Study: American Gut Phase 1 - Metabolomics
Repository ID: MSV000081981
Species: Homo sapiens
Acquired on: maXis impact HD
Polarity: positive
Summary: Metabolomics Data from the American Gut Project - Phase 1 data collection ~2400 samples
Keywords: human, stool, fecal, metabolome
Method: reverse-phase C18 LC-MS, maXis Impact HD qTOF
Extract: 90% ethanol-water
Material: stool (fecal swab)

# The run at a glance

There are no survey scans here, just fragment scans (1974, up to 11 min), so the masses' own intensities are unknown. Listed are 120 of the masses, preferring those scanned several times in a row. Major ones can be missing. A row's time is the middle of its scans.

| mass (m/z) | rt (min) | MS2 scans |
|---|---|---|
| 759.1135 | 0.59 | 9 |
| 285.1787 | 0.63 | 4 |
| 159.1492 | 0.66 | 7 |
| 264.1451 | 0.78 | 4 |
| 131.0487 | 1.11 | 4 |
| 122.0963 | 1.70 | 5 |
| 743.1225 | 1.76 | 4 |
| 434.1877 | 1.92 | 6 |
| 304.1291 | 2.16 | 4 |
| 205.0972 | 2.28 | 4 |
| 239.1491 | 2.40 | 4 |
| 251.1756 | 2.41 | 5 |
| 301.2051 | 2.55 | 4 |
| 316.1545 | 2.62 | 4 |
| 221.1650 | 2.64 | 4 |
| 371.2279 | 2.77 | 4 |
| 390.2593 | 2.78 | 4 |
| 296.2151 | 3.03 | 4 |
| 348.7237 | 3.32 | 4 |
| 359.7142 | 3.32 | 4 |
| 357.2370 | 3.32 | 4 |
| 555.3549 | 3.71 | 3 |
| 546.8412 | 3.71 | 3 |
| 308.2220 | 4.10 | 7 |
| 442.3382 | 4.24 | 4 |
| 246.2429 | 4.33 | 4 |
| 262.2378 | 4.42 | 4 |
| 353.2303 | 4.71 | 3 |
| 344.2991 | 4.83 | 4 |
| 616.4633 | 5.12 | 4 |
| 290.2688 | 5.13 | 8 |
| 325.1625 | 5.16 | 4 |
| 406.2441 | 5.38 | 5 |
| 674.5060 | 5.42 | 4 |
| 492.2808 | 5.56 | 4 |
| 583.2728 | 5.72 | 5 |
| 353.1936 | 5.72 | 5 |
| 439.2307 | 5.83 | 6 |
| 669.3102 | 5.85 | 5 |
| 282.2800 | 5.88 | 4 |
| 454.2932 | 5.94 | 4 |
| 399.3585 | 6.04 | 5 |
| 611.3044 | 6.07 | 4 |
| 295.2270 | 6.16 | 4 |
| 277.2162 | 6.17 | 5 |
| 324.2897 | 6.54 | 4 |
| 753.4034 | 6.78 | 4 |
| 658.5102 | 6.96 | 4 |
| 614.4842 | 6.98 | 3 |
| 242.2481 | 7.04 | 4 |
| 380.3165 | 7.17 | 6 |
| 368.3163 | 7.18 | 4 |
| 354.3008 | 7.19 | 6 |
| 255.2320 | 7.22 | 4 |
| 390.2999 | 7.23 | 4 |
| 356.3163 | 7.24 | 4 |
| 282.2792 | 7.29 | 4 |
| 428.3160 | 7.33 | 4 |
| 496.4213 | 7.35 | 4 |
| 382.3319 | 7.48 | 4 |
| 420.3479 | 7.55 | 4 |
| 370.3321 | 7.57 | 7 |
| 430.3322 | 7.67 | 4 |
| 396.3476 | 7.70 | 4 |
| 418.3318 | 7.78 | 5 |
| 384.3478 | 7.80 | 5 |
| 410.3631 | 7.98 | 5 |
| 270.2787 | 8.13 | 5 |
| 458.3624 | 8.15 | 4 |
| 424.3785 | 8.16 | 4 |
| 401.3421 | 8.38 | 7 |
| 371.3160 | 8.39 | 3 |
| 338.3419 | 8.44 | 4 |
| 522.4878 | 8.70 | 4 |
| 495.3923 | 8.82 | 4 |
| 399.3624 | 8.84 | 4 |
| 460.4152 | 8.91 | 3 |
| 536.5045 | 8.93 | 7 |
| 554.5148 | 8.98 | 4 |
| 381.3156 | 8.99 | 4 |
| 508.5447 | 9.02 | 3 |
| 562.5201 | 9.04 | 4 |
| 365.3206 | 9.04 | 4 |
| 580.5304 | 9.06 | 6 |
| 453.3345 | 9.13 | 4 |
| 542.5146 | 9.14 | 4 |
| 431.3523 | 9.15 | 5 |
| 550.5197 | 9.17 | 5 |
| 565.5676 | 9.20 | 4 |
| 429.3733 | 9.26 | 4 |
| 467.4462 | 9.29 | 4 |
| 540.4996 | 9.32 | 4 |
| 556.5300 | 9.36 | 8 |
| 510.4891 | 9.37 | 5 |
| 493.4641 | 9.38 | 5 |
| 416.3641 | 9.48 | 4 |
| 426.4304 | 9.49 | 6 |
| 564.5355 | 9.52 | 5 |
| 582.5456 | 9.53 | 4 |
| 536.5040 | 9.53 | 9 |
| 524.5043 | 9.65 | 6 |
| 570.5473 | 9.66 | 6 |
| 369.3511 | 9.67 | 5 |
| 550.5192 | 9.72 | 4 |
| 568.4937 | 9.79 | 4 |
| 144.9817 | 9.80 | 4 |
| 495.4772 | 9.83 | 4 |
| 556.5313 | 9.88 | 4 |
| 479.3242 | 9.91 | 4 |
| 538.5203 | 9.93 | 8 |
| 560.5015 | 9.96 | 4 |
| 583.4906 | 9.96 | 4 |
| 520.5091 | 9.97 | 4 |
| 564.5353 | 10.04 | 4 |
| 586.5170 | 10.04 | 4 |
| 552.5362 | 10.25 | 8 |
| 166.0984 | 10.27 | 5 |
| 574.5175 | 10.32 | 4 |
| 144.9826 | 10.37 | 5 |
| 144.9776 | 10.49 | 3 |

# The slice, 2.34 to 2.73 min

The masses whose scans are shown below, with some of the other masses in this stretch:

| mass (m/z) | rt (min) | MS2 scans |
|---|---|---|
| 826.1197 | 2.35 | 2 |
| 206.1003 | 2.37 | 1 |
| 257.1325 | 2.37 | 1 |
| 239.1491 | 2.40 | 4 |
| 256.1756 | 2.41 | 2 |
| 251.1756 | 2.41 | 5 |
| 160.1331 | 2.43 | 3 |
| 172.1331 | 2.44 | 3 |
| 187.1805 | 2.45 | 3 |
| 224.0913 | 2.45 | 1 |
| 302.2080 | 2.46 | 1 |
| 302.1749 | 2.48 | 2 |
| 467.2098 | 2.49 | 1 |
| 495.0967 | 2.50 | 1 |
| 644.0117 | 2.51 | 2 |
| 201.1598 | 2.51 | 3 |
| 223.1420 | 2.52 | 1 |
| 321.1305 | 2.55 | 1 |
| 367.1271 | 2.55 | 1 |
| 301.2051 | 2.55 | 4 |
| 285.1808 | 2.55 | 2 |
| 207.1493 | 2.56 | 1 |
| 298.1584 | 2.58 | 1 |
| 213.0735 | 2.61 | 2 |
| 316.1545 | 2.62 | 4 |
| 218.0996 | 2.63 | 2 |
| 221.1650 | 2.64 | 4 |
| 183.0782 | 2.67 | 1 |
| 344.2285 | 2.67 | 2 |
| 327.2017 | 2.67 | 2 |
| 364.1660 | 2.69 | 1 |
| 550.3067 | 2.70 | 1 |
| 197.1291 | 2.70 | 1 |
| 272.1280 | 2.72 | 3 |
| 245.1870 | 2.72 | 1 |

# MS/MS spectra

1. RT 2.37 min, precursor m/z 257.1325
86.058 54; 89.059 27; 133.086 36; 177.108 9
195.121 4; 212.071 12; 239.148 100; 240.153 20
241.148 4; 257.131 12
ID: Fragments with one fitting formula: 89.059 C4H9O2+.

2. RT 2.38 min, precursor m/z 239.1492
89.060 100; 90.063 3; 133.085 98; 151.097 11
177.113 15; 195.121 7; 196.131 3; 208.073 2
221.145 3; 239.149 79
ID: Likely pentaethylene glycol, OCCOCCOCCOCCOCCO (C10H22O6, [M+H]+). Class: Organooxygen compounds. This scan alone may not settle the call.
Peaks: 89.060 C4H9O2+; 151.097 C6H15O4+ loss of C4H8O2; 177.113 C8H17O4+ loss of C2H6O2; 239.149 C10H23O6+ (precursor)
Structure candidates for C10H22O6 [M+H]+, most likely first: pentaethylene glycol, OCCOCCOCCOCCOCCO, p=0.86; not listed, p=0.14

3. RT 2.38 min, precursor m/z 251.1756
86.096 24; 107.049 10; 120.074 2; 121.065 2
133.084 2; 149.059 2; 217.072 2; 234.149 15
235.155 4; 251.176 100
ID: Candidate ion formulas, none certain: C14H23N2O2+, score 0.95. Top candidate: [M+H]+ of C14H22N2O2. Assuming C14H23N2O2+: fragment formulas: 234.149 C14H20NO2+, 149.059 C9H9O2+, 121.065 C8H9O+, 107.049 C7H7O+, 86.096 C5H12N+. Precursor loses NH3 to 234.149.

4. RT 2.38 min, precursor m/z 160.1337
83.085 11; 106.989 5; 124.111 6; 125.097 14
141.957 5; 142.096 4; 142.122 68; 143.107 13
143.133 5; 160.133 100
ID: Composition C8H18NO2+; not identified further. Class: Carboxylic acids and derivatives. This scan alone may not settle the call.
Peaks: 83.085 C6H11+ loss of C2H7NO2; 124.111 C8H14N+ loss of 2 H2O; 125.097 C8H13O+ loss of H2O + NH3; 142.122 C8H16NO+ loss of H2O; 143.107 C8H15O2+ loss of NH3; 160.133 C8H18NO2+ (precursor)

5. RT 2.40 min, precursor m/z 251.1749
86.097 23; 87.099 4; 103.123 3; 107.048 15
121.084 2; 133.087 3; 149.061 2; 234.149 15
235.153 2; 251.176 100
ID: Precursor loses NH3 to 234.149. Fragments with one fitting formula: 103.123 C5H15N2+, 86.097 C5H12N+.

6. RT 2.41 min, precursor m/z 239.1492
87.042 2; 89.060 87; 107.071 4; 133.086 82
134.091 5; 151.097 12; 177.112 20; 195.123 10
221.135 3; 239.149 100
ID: Composition C10H23O6+; not identified further.
Peaks: 89.060 C4H9O2+; 107.071 C4H11O3+; 133.086 C6H13O3+; 177.112 C8H17O4+ loss of C2H6O2; 195.123 C8H19O5+ loss of C2H4O; 239.149 C10H23O6+ (precursor)

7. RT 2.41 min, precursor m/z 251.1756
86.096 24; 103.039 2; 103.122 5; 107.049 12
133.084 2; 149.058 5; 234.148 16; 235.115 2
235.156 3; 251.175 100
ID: Candidate ion formulas, none certain: C14H23N2O2+, score 0.95. Top candidate: [M+H]+ of C14H22N2O2. Assuming C14H23N2O2+: fragments: 234.148 C14H20NO2+, 107.049 C7H7O+, 86.096 C5H12N+. Precursor loses NH3 to 234.148.

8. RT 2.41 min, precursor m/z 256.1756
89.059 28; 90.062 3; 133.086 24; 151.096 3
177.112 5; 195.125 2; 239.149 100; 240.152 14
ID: Elutes with scan 2, and the two masses fit one molecule, C10H22O6, as [M+H]+ there and [M+NH4]+ here. [M+NH4]+ of C10H22O6; probably pentaethylene glycol, OCCOCCOCCOCCOCCO or a near isomer. Class: Organooxygen compounds.
Peaks: 89.059 C4H9O2+; 133.086 C6H13O3+; 177.112 C8H17O4+; 239.149 C10H23O6+ loss of NH3
Structure candidates for C10H22O6 [M+NH4]+, most likely first: pentaethylene glycol, OCCOCCOCCOCCOCCO, p=0.44; not listed, p=0.56

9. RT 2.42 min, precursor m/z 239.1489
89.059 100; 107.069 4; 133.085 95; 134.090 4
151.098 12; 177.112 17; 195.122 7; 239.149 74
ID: [M+H]+ of C10H22O6; probably pentaethylene glycol, OCCOCCOCCOCCOCCO or a near isomer. Class: Organooxygen compounds.
Peaks: 89.059 C4H9O2+; 133.085 C6H13O3+; 177.112 C8H17O4+ loss of C2H6O2; 195.122 C8H19O5+ loss of C2H4O; 239.149 C10H23O6+ (precursor)
Structure candidates for C10H22O6 [M+H]+, most likely first: pentaethylene glycol, OCCOCCOCCOCCOCCO, p=0.45; not listed, p=0.55

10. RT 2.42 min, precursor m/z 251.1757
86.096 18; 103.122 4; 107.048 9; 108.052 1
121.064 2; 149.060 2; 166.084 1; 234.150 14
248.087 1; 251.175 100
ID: C14H23N2O2+; most likely C14H22N2O2 as [M+H]+. No structure assigned.
Peaks: 86.096 C5H12N+; 103.122 C5H15N2+; 107.048 C7H7O+; 121.064 C8H9O+; 149.060 C9H9O2+; 251.175 C14H23N2O2+ (precursor)
Structure candidates for C14H22N2O2 [M+H]+, most likely first: NCCCCCNC(=O)CCc1ccc(O)cc1 (in silico), p=0.22; not listed, p=0.78

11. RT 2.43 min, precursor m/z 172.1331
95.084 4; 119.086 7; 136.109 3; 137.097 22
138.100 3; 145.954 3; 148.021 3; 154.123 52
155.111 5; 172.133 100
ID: Tentatively gabapentin, NCC1(CC(=O)O)CCCCC1 or a related isomer (C9H17NO2, [M+H]+). This scan alone may not settle the call.
Peaks: 119.086 C9H11+ loss of 2 H2O + NH3; 137.097 C9H13O+ loss of H2O + NH3; 154.123 C9H16NO+ loss of H2O; 172.133 C9H18NO2+ (precursor)
Structure candidates for C9H17NO2 [M+H]+, most likely first: gabapentin, NCC1(CC(=O)O)CCCCC1, p=0.40; not listed, p=0.60

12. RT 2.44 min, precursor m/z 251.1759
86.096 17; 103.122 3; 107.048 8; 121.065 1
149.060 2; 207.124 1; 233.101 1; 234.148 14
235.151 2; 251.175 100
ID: C14H23N2O2+; most likely C14H22N2O2 as [M+H]+. No structure assigned.
Peaks: 86.096 C5H12N+; 103.122 C5H15N2+; 107.048 C7H7O+; 121.065 C8H9O+; 149.060 C9H9O2+; 234.148 C14H20NO2+ loss of NH3; 251.175 C14H23N2O2+ (precursor)
Structure candidates for C14H22N2O2 [M+H]+, most likely first: NCCCCCNC(=O)CCc1ccc(O)cc1 (in silico), p=0.22; not listed, p=0.78

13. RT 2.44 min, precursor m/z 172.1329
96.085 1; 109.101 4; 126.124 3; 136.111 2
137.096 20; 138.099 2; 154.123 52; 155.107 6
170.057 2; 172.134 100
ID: C9H17NO2, seen as [M+H]+. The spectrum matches gabapentin, OC(=O)CC1(CN)CCCCC1 (MSI level 2). Belongs to Organic acids and derivatives > Carboxylic acids and derivatives.
Peaks: 136.111 C9H14N+ loss of 2 H2O; 137.096 C9H13O+ loss of H2O + NH3; 154.123 C9H16NO+ loss of H2O; 155.107 C9H15O2+ loss of NH3; 172.134 C9H18NO2+ (precursor)

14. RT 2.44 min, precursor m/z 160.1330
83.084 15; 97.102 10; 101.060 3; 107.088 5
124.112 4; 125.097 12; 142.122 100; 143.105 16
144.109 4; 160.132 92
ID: Pregabalin, C8H17NO2, [M+H]+, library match (level 2). SMILES CC(C)CC(CN)CC(=O)O. Compound class: Carboxylic acids and derivatives.
Peaks: 97.102 C7H13+ loss of CH5NO2; 124.112 C8H14N+ loss of 2 H2O; 142.122 C8H16NO+ loss of H2O; 143.105 C8H15O2+ loss of NH3; 160.132 C8H18NO2+ (precursor)

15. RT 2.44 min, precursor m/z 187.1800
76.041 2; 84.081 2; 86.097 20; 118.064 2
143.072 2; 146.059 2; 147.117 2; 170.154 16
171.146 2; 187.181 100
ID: C10H23N2O+; most likely C10H22N2O as [M+H]+. No structure assigned.
Peaks: 84.081 C5H10N+; 86.097 C5H12N+; 170.154 C10H20NO+ loss of NH3; 187.181 C10H23N2O+ (precursor)

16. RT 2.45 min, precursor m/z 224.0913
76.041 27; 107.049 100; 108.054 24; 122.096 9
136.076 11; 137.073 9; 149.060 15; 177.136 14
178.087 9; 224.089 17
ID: C11H14NO4+; most likely C11H13NO4 as [M+H]+. No structure assigned.
Peaks: 107.049 C7H7O+; 122.096 C8H12N+; 136.076 C8H10NO+ loss of C3H4O3; 149.060 C9H9O2+ loss of C2H5NO2; 224.089 C11H14NO4+ (precursor)
Structure candidates for C11H13NO4 [M+H]+, most likely first: 2-[3-(4-hydroxyphenyl)propanoylamino]acetic acid, O=C(O)CNC(=O)CCc1ccc(O)cc1, p=0.39; not listed, p=0.61

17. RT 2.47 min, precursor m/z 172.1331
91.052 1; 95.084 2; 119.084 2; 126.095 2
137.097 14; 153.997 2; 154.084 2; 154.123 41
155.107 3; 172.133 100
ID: Tentatively gabapentin, NCC1(CC(=O)O)CCCCC1 or a related isomer (C9H17NO2, [M+H]+). This scan alone may not settle the call.
Peaks: 154.123 C9H16NO+ loss of H2O; 155.107 C9H15O2+ loss of NH3; 172.133 C9H18NO2+ (precursor)
Structure candidates for C9H17NO2 [M+H]+, most likely first: gabapentin, NCC1(CC(=O)O)CCCCC1, p=0.40; not listed, p=0.60

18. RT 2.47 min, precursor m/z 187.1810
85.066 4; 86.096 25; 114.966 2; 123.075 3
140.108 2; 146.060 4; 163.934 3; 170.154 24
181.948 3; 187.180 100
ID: C10H23N2O+; most likely C10H22N2O as [M+H]+. No structure assigned. Class: Carboximidic acids and derivatives. This scan alone may not settle the call.
Peaks: 85.066 C5H9O+; 86.096 C5H12N+; 170.154 C10H20NO+ loss of NH3; 187.180 C10H23N2O+ (precursor)

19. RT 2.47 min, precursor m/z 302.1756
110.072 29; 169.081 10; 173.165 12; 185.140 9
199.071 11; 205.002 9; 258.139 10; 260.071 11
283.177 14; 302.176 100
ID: Tentative composition C18H24NO3+.

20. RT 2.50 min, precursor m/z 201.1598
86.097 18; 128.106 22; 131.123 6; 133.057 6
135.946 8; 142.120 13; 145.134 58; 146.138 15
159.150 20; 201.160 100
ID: C10H21N2O2+; most likely C10H20N2O2 as [M+H]+. No structure assigned. This scan alone may not settle the call.
Peaks: 86.097 C5H12N+; 128.106 C7H14NO+ loss of C3H7NO; 145.134 C7H17N2O+ loss of C3H4O; 201.160 C10H21N2O2+ (precursor)

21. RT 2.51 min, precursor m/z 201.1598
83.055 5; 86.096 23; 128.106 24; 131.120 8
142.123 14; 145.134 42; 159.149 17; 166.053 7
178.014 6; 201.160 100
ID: Tentatively CCC(=O)NCCCCCNC(C)=O or a related isomer (C10H20N2O2, [M+H]+). The candidate was generated in silico. Class: Carboxylic acids and derivatives.
Peaks: 86.096 C5H12N+; 128.106 C7H14NO+ loss of C3H7NO; 142.123 C8H16NO+ loss of C2H5NO; 145.134 C7H17N2O+ loss of C3H4O; 159.149 C8H19N2O+ loss of C2H2O; 201.160 C10H21N2O2+ (precursor)

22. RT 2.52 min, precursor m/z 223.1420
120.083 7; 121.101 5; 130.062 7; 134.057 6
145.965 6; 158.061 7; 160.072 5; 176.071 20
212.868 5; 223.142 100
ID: Comes out with scan 21, and together they fit one molecule, C10H20N2O2, as [M+H]+ there and [M+Na]+ here. The ion is then C10H20N2NaO2+.

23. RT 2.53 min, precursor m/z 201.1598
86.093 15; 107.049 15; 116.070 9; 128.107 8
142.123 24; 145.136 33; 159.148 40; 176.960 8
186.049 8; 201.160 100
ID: C10H21N2O2+; most likely C10H20N2O2 as [M+H]+. No structure assigned.

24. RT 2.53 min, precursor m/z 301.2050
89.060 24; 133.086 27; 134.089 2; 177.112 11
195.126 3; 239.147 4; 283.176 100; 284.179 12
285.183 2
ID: Fragments with one fitting formula: 89.060 C4H9O2+.

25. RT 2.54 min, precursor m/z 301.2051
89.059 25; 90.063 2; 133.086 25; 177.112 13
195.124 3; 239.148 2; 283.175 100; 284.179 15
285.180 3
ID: Fragments with one fitting formula: 89.059 C4H9O2+.

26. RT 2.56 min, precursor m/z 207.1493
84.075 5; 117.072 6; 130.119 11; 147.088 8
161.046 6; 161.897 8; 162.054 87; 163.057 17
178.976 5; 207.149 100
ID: Tentative composition C12H19N2O+. Another ion of the same compound would help confirm this. Much of the strong signal is not assigned to this ion.

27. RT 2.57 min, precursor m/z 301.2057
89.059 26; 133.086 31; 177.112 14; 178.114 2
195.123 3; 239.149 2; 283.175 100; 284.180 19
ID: Fragments with one fitting formula: 89.059 C4H9O2+.

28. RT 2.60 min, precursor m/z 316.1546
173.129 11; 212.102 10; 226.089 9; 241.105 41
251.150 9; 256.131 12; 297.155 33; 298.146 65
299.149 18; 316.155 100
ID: Composition C18H22NO4+; not identified further.

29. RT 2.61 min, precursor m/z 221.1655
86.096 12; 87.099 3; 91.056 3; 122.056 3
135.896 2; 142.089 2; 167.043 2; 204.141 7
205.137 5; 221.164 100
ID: Composition C13H21N2O+; not identified further. This scan alone may not settle the call.

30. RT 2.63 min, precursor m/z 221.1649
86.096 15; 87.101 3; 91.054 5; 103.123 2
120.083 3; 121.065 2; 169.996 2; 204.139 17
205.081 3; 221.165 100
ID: C13H21N2O+; most likely C13H20N2O as [M+H]+. No structure assigned.
Peaks: 86.096 C5H12N+; 91.054 C7H7+; 103.123 C5H15N2+; 121.065 C8H9O+; 204.139 C13H18NO+ loss of NH3; 221.165 C13H21N2O+ (precursor)
Structure candidates for C13H20N2O [M+H]+, most likely first: prilocaine, CCCNC(C)C(=O)Nc1ccccc1C, p=0.06; N-(5-aminopentyl)-2-phenylacetamide, NCCCCCNC(=O)Cc1ccccc1 (in silico), p=0.06; N-(5-aminopentan-2-yl)-2-phenylacetamide, CC(CCCN)NC(=O)Cc1ccccc1, p=0.04; not listed, p=0.84

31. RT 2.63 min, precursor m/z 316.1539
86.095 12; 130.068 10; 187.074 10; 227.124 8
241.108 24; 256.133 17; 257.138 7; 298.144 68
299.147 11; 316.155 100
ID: [M+H]+ of C18H21NO4; best candidate, uncertain: oxycodone, COc1ccc2c3c1OC1C(=O)CCC4(O)C(C2)N(C)CCC314. Class: Phenanthrenes and derivatives.
Peaks: 187.074 C12H11O2+; 256.133 C16H18NO2+ loss of C2H4O2; 298.144 C18H20NO3+ loss of H2O; 316.155 C18H22NO4+ (precursor)
Structure candidates for C18H21NO4 [M+H]+, most likely first: oxycodone, COc1ccc2c3c1OC1C(=O)CCC4(O)C(C2)N(C)CCC314, p=0.56; CN1CCCC23c4c5ccc(O)c4OC2C(=O)CCC3(O)C1C5, p=0.04; CN1CCC23c4c5ccc(CO)c4OC2C(=O)CCC3(O)C1C5, p=0.04; CN1CCC23c4c5ccc(O)c4OC2C(=O)CCC3(O)C1CC5, p=0.03; not listed, p=0.33

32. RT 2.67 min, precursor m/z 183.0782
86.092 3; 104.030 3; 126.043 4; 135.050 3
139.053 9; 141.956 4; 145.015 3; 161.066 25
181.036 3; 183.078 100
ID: Tentative composition C11H12NaO+. Another ion of the same compound would help confirm this.

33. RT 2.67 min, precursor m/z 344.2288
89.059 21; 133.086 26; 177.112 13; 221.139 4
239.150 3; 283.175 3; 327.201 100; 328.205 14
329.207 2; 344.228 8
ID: C14H30O8, seen as [M+NH4]+; assigned to heptaethylene glycol, OCCOCCOCCOCCOCCOCCOCCO. Class: Organooxygen compounds.
Peaks: 89.059 C4H9O2+; 133.086 C6H13O3+; 177.112 C8H17O4+; 327.201 C14H31O8+ loss of NH3; 344.228 C14H34NO8+ (precursor)
Structure candidates for C14H30O8 [M+NH4]+, most likely first: heptaethylene glycol, OCCOCCOCCOCCOCCOCCOCCO, p=0.97; not listed, p=0.03

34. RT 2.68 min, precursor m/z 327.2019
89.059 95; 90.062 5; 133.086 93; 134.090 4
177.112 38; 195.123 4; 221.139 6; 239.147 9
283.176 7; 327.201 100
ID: Elutes with scan 33, and the two masses fit one molecule, C14H30O8, as [M+NH4]+ there and [M+H]+ here. The ion is then C14H31O8+.
Peaks: 89.059 C4H9O2+; 133.086 C6H13O3+; 177.112 C8H17O4+; 195.123 C8H19O5+; 221.139 C10H21O5+; 327.201 C14H31O8+ (precursor)

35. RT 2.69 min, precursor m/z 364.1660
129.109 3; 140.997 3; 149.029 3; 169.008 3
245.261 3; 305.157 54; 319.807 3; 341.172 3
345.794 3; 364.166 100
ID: Tentative composition C21H22N3O3+. This scan alone may not settle the call.

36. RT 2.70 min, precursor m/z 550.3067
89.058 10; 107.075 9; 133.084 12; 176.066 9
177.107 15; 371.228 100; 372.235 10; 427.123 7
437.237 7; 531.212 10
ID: C22H48NO14+; most likely C22H44O14 as [M+NH4]+. No structure assigned. Class: Organooxygen compounds. This scan alone may not settle the call.
Peaks: 371.228 C16H35O9+; 437.237 C20H37O10+
Structure candidates for C22H44O14 [M+NH4]+, most likely first: OCCOCCOCCOCCOCCOCCOCCOCCOC1OC(CO)C(O)C(O)C1O (in silico), p=0.16; not listed, p=0.84

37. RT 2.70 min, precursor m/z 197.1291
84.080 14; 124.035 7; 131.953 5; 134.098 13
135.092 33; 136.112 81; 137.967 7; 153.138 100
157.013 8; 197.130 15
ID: Composition C10H17N2O2+; not identified further.
Peaks: 84.080 C5H10N+; 135.092 C8H11N2+ loss of C2H6O2; 136.112 C9H14N+ loss of CH3NO2; 153.138 C9H17N2+ loss of CO2; 197.130 C10H17N2O2+ (precursor)

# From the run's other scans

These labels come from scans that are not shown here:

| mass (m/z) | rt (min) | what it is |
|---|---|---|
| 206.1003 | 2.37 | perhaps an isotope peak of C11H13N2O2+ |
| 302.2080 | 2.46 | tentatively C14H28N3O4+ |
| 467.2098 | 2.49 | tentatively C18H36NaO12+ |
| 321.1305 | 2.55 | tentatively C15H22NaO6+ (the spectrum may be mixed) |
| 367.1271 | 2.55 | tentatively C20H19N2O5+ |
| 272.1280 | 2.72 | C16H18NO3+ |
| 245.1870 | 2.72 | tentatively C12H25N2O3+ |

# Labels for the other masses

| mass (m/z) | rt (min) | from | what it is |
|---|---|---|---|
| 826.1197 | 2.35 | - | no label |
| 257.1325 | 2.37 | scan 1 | no label |
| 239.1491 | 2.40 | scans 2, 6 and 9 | likely pentaethylene glycol, C10H22O6 [M+H]+, usually a lab contaminant |
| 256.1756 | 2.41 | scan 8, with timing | probably [M+NH4]+ of the molecule that gives 239.1491 (likely pentaethylene glycol), usually a lab contaminant |
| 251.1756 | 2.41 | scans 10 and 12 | probably C14H22N2O2 [M+H]+ |
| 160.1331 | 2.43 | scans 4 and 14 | putatively Pregabalin, C8H17NO2 [M+H]+ |
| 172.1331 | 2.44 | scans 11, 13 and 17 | putatively gabapentin, C9H17NO2 [M+H]+ |
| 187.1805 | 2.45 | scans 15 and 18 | probably C10H22N2O [M+H]+ |
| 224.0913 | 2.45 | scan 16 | probably C11H13NO4 [M+H]+ |
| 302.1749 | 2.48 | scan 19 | tentatively C18H24NO3+ |
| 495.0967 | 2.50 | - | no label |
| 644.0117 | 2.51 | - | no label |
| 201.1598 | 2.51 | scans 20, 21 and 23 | tentatively CCC(=O)NCCCCCNC(C)=O or an isomer, C10H20N2O2 [M+H]+ |
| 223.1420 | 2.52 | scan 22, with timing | probably [M+Na]+ of the molecule that gives 201.1598 (tentatively CCC(=O)NCCCCCNC(C)=O or an isomer) |
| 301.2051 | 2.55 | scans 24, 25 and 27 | no label |
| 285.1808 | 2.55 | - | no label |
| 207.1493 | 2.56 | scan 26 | tentatively C12H19N2O+ (the spectrum may be mixed) |
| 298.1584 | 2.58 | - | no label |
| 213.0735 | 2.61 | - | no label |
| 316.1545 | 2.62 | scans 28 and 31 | tentatively oxycodone, C18H21NO4 [M+H]+ |
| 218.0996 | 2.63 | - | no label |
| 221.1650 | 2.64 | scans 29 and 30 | probably C13H20N2O [M+H]+ |
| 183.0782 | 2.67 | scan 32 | tentatively C11H12NaO+ |
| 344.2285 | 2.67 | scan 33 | heptaethylene glycol, C14H30O8 [M+NH4]+, usually a lab contaminant |
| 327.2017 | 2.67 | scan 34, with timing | probably [M+H]+ of the molecule that gives 344.2285 (heptaethylene glycol), usually a lab contaminant |
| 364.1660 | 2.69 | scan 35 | tentatively C21H22N3O3+ |
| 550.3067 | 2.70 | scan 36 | probably C22H44O14 [M+NH4]+ |
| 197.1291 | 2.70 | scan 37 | C10H17N2O2+ |

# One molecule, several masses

- At 2.40 min, 2 masses probably come from one molecule, likely pentaethylene glycol (C10H22O6), usually a lab contaminant: 239.1491 [M+H]+ and 256.1756 [M+NH4]+.
- At 2.51 min, 2 masses probably come from one molecule, tentatively CCC(=O)NCCCCCNC(C)=O or an isomer (C10H20N2O2): 201.1598 [M+H]+ and 223.1420 [M+Na]+.
- At 2.67 min, 2 masses probably come from one molecule, heptaethylene glycol (C14H30O8), usually a lab contaminant: 344.2285 [M+NH4]+ and 327.2017 [M+H]+.